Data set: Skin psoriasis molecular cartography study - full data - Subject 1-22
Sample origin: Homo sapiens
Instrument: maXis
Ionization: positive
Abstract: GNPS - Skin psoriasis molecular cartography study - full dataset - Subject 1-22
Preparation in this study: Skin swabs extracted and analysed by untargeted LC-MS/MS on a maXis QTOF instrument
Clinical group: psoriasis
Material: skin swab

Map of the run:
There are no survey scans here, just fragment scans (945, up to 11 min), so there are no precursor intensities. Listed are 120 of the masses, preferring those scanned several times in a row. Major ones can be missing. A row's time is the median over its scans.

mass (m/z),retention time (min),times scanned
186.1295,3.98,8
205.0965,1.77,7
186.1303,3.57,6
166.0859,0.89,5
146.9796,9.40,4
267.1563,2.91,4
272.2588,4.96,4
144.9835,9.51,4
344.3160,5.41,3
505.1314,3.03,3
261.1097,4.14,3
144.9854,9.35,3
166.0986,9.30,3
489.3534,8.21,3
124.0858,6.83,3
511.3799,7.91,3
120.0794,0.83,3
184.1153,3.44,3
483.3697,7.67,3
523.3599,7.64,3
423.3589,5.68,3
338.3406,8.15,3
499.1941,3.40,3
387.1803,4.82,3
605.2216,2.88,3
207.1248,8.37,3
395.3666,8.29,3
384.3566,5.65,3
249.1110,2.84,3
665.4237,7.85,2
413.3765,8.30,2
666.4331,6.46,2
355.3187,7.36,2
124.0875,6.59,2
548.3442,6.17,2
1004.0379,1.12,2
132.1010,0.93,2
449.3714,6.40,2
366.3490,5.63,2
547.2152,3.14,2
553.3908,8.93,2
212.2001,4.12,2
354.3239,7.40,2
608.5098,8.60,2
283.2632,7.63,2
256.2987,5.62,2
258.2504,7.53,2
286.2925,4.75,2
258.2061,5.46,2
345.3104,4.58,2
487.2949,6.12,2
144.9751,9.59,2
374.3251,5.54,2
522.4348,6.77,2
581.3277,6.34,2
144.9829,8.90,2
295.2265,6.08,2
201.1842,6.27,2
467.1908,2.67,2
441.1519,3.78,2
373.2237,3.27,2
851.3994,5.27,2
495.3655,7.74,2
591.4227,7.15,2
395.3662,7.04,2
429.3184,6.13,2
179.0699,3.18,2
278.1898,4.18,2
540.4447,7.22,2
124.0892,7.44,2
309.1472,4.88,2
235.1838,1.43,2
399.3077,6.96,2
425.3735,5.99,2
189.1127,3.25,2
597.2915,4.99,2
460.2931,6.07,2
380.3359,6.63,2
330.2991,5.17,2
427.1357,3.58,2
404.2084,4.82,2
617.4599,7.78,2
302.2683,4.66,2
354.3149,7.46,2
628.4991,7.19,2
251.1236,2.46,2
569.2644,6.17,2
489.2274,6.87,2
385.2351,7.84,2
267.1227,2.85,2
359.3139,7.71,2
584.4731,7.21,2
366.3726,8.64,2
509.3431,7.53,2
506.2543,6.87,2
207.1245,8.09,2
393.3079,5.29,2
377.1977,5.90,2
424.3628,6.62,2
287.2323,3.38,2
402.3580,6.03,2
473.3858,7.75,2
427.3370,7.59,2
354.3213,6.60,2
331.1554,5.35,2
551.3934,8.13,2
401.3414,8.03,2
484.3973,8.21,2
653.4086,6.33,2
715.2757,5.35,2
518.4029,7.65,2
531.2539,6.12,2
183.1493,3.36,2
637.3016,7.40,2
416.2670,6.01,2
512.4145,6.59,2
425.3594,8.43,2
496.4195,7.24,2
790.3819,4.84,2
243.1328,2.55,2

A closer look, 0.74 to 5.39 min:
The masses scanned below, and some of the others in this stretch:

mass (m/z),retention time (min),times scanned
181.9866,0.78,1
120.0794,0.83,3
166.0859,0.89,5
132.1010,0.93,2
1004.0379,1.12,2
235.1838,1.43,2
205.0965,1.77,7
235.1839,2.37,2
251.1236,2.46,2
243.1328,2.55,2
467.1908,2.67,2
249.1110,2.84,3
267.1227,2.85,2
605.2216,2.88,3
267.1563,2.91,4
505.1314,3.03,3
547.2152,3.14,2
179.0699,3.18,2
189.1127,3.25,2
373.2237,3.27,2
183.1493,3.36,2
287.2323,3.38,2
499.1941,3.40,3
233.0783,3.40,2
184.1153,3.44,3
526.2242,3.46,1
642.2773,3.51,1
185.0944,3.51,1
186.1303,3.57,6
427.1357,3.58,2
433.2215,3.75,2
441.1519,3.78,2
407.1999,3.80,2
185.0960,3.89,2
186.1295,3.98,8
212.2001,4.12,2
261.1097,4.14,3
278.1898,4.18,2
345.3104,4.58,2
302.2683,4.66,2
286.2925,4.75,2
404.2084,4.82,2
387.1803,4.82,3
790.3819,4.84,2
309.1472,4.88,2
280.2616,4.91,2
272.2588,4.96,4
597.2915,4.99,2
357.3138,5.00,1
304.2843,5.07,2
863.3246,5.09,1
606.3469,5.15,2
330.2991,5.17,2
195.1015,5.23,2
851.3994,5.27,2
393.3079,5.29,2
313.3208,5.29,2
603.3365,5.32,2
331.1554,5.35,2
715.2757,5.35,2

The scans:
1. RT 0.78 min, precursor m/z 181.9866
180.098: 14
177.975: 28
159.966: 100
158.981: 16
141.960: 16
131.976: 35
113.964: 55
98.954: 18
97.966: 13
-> Reads as inorganic or metal-containing ion.

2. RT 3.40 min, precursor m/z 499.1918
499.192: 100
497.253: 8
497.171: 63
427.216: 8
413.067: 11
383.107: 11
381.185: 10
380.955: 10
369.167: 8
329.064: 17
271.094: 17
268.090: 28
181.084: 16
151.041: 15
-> Ion formula probably C25H32NaO9+. This ion alone may not settle the call.

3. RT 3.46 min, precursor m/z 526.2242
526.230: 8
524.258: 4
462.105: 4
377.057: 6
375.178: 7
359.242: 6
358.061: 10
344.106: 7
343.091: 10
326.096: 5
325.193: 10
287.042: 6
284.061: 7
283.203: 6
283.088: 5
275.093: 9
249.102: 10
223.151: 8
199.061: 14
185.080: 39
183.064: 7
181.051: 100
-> Ion formula probably C25H36NO11+. A better scan would help confirm this.
Peak formulas, by exact mass: m/z 181.051 C12H7NO+• | m/z 183.064 C9H11O4+ | m/z 185.080 C9H13O4+ | m/z 199.061 C9H11O5+ | m/z 284.061 C8H14NO10+ | m/z 343.091 C14H17NO9+• | m/z 375.178 C21H27O6+ | m/z 526.230 C25H36NO11+ precursor

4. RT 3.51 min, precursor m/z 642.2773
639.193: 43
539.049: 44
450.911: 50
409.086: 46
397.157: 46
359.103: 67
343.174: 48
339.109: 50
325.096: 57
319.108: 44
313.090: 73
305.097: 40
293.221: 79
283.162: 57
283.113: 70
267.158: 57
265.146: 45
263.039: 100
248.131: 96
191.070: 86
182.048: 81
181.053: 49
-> Ion formula probably C30H44NO14+. A better scan would help confirm this.
Peak formulas, by exact mass: m/z 181.053 C12H7NO+• | m/z 191.070 C11H11O3+ | m/z 263.039 C9H11O9+ | m/z 265.146 C18H19NO+• | m/z 267.158 C15H23O4+ | m/z 283.113 C21H15O+ | m/z 305.097 C23H13O+ | m/z 313.090 C14H17O8+ | m/z 325.096 C18H15NO5+• | m/z 339.109 C16H19O8+ | m/z 343.174 C17H27O7+ | m/z 409.086 C14H19NO13+•

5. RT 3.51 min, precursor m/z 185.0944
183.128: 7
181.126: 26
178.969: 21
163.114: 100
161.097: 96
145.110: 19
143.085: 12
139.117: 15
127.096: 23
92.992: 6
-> Ion formula probably C13H13O+. May be an in-source fragment.

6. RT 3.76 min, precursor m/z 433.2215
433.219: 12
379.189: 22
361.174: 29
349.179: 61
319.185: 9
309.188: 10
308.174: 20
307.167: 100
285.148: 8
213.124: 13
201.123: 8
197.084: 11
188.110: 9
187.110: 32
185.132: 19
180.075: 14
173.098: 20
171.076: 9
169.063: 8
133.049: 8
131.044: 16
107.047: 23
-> Ion formula probably C24H33O7+. A better scan would help confirm this.
Peak formulas, by exact mass: m/z 133.049 C5H9O4+ | m/z 169.063 C12H9O+ | m/z 185.132 C14H17+ | m/z 187.110 C13H15O+ | m/z 285.148 C18H21O3+ | m/z 307.167 C21H23O2+ | m/z 349.179 C23H25O3+ | m/z 379.189 C24H27O4+ | m/z 433.219 C24H33O7+ precursor
Ranked candidates for C24H32O7 [M+H]+: CCOC(=O)OC1(C(=O)CO)CCC2C3CCC4=CC(=O)C=CC4(C)C3C(O)CC21C: 14% | CCOC(=O)OCC(=O)C1(O)CCC2C3CCC4=CC(=O)C=CC4(C)C3C(O)CC21C: 3% | none of these: 83%

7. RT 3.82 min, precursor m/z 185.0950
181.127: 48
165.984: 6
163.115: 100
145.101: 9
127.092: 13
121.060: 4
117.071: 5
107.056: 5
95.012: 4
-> By mass alone: 145.101 C11H13+, 117.071 C9H9+. Formula: undetermined. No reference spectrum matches.

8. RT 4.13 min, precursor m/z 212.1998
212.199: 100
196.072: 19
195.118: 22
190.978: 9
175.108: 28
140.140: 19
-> Ion formula probably C13H26NO+.

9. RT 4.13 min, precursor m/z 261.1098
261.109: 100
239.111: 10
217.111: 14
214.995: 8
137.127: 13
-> Ion formula probably C13H18NaO4+.

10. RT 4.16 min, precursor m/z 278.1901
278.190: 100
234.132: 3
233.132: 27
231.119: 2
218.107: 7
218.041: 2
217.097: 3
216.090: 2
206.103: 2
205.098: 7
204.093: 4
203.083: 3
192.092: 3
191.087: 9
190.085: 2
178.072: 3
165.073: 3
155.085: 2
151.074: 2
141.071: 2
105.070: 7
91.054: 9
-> The ion is C20H24N+. A better scan would help confirm this.
Peak formulas, by exact mass: m/z 91.054 C7H7+ | m/z 105.070 C8H9+ | m/z 141.071 C11H9+ | m/z 155.085 C12H11+ | m/z 204.093 C16H12+• | m/z 233.132 C18H17+ | m/z 278.190 C20H24N+ precursor

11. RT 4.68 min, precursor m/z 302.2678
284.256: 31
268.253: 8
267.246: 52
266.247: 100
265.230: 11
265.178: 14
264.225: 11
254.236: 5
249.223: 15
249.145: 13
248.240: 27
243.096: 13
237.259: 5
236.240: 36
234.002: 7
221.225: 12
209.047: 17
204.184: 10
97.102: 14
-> Ion formula probably C17H36NO3+. A better scan would help confirm this.

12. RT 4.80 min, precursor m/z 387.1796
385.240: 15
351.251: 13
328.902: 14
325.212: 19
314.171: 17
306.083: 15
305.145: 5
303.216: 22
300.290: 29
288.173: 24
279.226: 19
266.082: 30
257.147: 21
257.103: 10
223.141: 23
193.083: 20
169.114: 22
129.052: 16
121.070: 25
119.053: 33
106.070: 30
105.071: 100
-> The ion is C22H27O6+. A better scan would help confirm this. Much of the strong signal is not assigned to this ion.

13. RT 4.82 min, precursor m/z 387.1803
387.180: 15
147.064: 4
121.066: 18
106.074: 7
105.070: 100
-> [M+H]+ of C22H26O6; best candidate, uncertain: Cc1ccc(C2OC3COC(c4ccc(C)cc4)OC3C(C(O)CO)O2)cc1.
Peak formulas, by exact mass: m/z 105.070 C8H9+ | m/z 121.066 C8H9O+ | m/z 147.064 C6H11O4+ | m/z 387.180 C22H27O6+ precursor
Ranked candidates for C22H26O6 [M+H]+: Cc1ccc(C2OC3COC(c4ccc(C)cc4)OC3C(C(O)CO)O2)cc1: 51% | Cc1ccc(C2OCC(C3OC(c4ccc(C)cc4)OC3C(O)CO)O2)cc1: 5% | Cc1ccc(C2OCC(C(O)C(O)C3COC(c4ccc(C)cc4)O3)O2)cc1: 4% | none of these: 40%

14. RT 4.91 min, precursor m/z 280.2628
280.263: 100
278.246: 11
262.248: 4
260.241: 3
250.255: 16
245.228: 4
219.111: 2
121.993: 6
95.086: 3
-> The ion is C18H34NO+. A better scan would help confirm this.

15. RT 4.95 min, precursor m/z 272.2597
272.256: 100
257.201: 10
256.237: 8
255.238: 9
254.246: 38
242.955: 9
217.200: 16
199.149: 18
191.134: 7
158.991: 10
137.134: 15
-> Ion formula probably C16H34NO2+.

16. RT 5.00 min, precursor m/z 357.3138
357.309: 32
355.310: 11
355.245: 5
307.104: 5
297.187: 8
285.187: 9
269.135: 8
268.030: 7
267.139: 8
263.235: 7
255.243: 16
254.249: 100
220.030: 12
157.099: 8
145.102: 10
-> Ion formula probably C20H41N2O3+. A better scan would help confirm this.
Peak formulas, by exact mass: m/z 254.249 C16H32NO+ | m/z 255.243 C15H31N2O+ | m/z 263.235 C18H31O+ | m/z 357.309 C20H41N2O3+ precursor
Ranked candidates for C20H40N2O3 [M+H]+: carboxymethyl-dimethyl-[3-(tridecanoylamino)propyl]azanium, CCCCCCCCCCCCC(=O)NCCC[N+](C)(C)CC(=O)[O-]: 11% | none of these: 89%

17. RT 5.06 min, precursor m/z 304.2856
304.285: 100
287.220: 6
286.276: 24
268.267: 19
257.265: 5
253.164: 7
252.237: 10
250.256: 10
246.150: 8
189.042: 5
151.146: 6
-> Ion formula probably C17H38NO3+.

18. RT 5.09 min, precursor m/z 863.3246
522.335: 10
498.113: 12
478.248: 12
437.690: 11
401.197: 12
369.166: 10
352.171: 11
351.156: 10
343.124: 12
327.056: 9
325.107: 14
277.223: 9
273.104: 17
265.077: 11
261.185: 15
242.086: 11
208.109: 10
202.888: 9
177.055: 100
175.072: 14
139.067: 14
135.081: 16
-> By mass alone: 135.081 C9H11O+. Formula: undetermined. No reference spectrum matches.

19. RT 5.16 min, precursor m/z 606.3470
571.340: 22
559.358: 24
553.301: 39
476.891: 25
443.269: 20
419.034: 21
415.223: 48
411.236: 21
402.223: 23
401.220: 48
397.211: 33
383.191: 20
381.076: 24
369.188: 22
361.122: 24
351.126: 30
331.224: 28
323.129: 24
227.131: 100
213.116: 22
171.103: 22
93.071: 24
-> The ion is C29H52NO12+. A better scan would help confirm this.
Peak formulas, by exact mass: m/z 93.071 C7H9+ | m/z 171.103 C12H13N+• | m/z 213.116 C14H15NO+• | m/z 227.131 C15H17NO+• | m/z 323.129 C20H19O4+ | m/z 351.126 C14H23O10+ | m/z 369.188 C19H29O7+ | m/z 383.191 C16H31O10+ | m/z 397.211 C20H31NO7+• | m/z 411.236 C22H35O7+ | m/z 415.223 C20H33NO8+• | m/z 553.301 C29H45O10+

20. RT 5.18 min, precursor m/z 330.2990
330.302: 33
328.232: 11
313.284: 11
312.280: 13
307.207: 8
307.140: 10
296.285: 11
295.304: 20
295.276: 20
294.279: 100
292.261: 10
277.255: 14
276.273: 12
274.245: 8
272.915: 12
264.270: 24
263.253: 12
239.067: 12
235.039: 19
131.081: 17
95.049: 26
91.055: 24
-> Ion formula probably C19H40NO3+.

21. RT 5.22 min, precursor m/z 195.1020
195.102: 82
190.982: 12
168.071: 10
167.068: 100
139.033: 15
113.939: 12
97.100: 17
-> The ion is C11H15O3+. A better scan would help confirm this. Much of the strong signal is not assigned to this ion.

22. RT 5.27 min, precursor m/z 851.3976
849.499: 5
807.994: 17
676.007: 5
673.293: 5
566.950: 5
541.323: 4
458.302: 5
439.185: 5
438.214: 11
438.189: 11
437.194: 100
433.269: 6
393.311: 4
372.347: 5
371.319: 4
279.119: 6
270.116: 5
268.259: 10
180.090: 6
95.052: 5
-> Ion formula probably C48H60NaO12+. A better scan would help confirm this.
Peak formulas, by exact mass: m/z 393.311 C26H42NaO+ | m/z 433.269 C27H38NaO3+ | m/z 438.214 C28H31NaO3+• | m/z 439.185 C27H28NaO4+ | m/z 541.323 C25H49O12+ | m/z 673.293 C37H46NaO10+

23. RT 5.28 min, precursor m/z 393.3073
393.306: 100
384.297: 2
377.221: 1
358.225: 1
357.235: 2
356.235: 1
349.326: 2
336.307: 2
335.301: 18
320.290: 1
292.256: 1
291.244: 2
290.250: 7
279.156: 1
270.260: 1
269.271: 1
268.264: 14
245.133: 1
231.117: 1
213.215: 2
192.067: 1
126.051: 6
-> Ion formula probably C21H42N2NaO3+. This ion alone may not settle the call.
Peak formulas, by exact mass: m/z 268.264 C17H34NO+ | m/z 291.244 C18H31N2O+ | m/z 320.290 C19H39NNaO+ | m/z 335.301 C19H40N2NaO+ | m/z 393.306 C21H42N2NaO3+ precursor

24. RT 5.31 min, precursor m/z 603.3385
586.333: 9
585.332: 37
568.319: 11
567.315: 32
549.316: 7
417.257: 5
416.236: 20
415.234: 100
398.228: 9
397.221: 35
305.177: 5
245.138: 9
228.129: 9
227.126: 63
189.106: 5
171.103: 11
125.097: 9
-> Ion formula probably C30H51O12+.
Peak formulas, by exact mass: m/z 125.097 C8H13O+ | m/z 227.126 C12H19O4+ | m/z 245.138 C12H21O5+ | m/z 305.177 C18H25O4+ | m/z 397.221 C21H33O7+ | m/z 415.234 C21H35O8+ | m/z 567.315 C30H47O10+

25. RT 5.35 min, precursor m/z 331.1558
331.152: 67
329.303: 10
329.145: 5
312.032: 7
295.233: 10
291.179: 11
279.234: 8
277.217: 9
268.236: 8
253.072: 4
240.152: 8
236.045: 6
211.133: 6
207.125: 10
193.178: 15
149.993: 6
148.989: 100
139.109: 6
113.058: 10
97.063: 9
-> Ion formula probably C14H28NaO5S+. This ion alone may not settle the call.
Peak formulas, by exact mass: m/z 97.063 C4H10NaO+ | m/z 113.058 C4H10NaO2+ | m/z 139.109 C7H16NaO+ | m/z 211.133 C12H19O3+ | m/z 331.152 C14H28NaO5S+ precursor

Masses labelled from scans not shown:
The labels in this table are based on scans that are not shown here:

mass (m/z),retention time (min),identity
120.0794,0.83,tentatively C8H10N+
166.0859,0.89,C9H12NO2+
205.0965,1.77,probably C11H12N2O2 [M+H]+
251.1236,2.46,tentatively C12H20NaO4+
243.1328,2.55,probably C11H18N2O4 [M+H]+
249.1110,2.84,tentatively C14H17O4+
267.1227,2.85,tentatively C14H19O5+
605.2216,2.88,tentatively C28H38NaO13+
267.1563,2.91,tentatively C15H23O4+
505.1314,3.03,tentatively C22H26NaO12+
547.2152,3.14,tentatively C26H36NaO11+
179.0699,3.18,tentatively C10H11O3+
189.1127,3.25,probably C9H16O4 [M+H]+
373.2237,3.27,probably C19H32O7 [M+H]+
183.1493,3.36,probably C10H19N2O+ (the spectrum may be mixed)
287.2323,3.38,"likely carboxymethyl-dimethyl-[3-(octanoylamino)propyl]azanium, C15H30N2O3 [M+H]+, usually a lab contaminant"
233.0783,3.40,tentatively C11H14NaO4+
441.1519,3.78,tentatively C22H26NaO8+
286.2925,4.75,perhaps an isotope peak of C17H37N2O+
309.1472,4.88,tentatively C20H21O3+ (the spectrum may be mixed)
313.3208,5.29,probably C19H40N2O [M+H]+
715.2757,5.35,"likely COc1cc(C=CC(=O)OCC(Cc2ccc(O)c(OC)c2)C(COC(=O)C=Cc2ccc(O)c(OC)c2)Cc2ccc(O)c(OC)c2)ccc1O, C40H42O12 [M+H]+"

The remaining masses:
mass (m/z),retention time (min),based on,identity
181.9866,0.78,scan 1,probably an inorganic or metal-containing ion
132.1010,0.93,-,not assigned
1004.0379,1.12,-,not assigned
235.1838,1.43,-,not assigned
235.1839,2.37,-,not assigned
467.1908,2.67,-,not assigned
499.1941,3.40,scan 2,tentatively C25H32NaO9+
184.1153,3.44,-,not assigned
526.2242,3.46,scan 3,tentatively C25H36NO11+
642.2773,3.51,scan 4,tentatively C30H44NO14+
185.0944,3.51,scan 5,tentatively C13H13O+
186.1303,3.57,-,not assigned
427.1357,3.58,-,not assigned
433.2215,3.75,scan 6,tentatively C24H33O7+
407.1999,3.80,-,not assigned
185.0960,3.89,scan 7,not assigned
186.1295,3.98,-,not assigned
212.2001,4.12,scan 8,tentatively C13H26NO+
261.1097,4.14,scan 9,tentatively C13H18NaO4+
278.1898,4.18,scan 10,probably C20H24N+
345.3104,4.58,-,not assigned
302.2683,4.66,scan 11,tentatively C17H36NO3+
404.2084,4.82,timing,probably [M+NH4]+ of the molecule that gives 387.1803 (C22H26O6)
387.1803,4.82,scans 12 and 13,"tentatively Cc1ccc(C2OC3COC(c4ccc(C)cc4)OC3C(C(O)CO)O2)cc1, C22H26O6 [M+H]+"
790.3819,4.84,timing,probably [2M+NH4]+ of the molecule that gives 387.1803 (C22H26O6)
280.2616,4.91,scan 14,probably C18H34NO+
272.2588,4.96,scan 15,tentatively C16H34NO2+
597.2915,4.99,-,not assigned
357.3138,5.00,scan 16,tentatively C20H41N2O3+
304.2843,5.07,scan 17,tentatively C17H38NO3+
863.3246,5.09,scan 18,not assigned
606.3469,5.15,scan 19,probably C29H52NO12+
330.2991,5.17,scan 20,tentatively C19H40NO3+
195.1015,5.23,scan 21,probably C11H15O3+ (the spectrum may be mixed)
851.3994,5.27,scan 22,tentatively C48H60NaO12+
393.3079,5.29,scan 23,tentatively C21H42N2NaO3+
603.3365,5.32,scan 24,tentatively C30H51O12+
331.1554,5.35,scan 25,tentatively C14H28NaO5S+

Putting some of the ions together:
- At 4.82 min, 3 masses probably come from one molecule, tentatively Cc1ccc(C2OC3COC(c4ccc(C)cc4)OC3C(C(O)CO)O2)cc1 (C22H26O6): 387.1803 [M+H]+, 404.2084 [M+NH4]+ and 790.3819 [2M+NH4]+.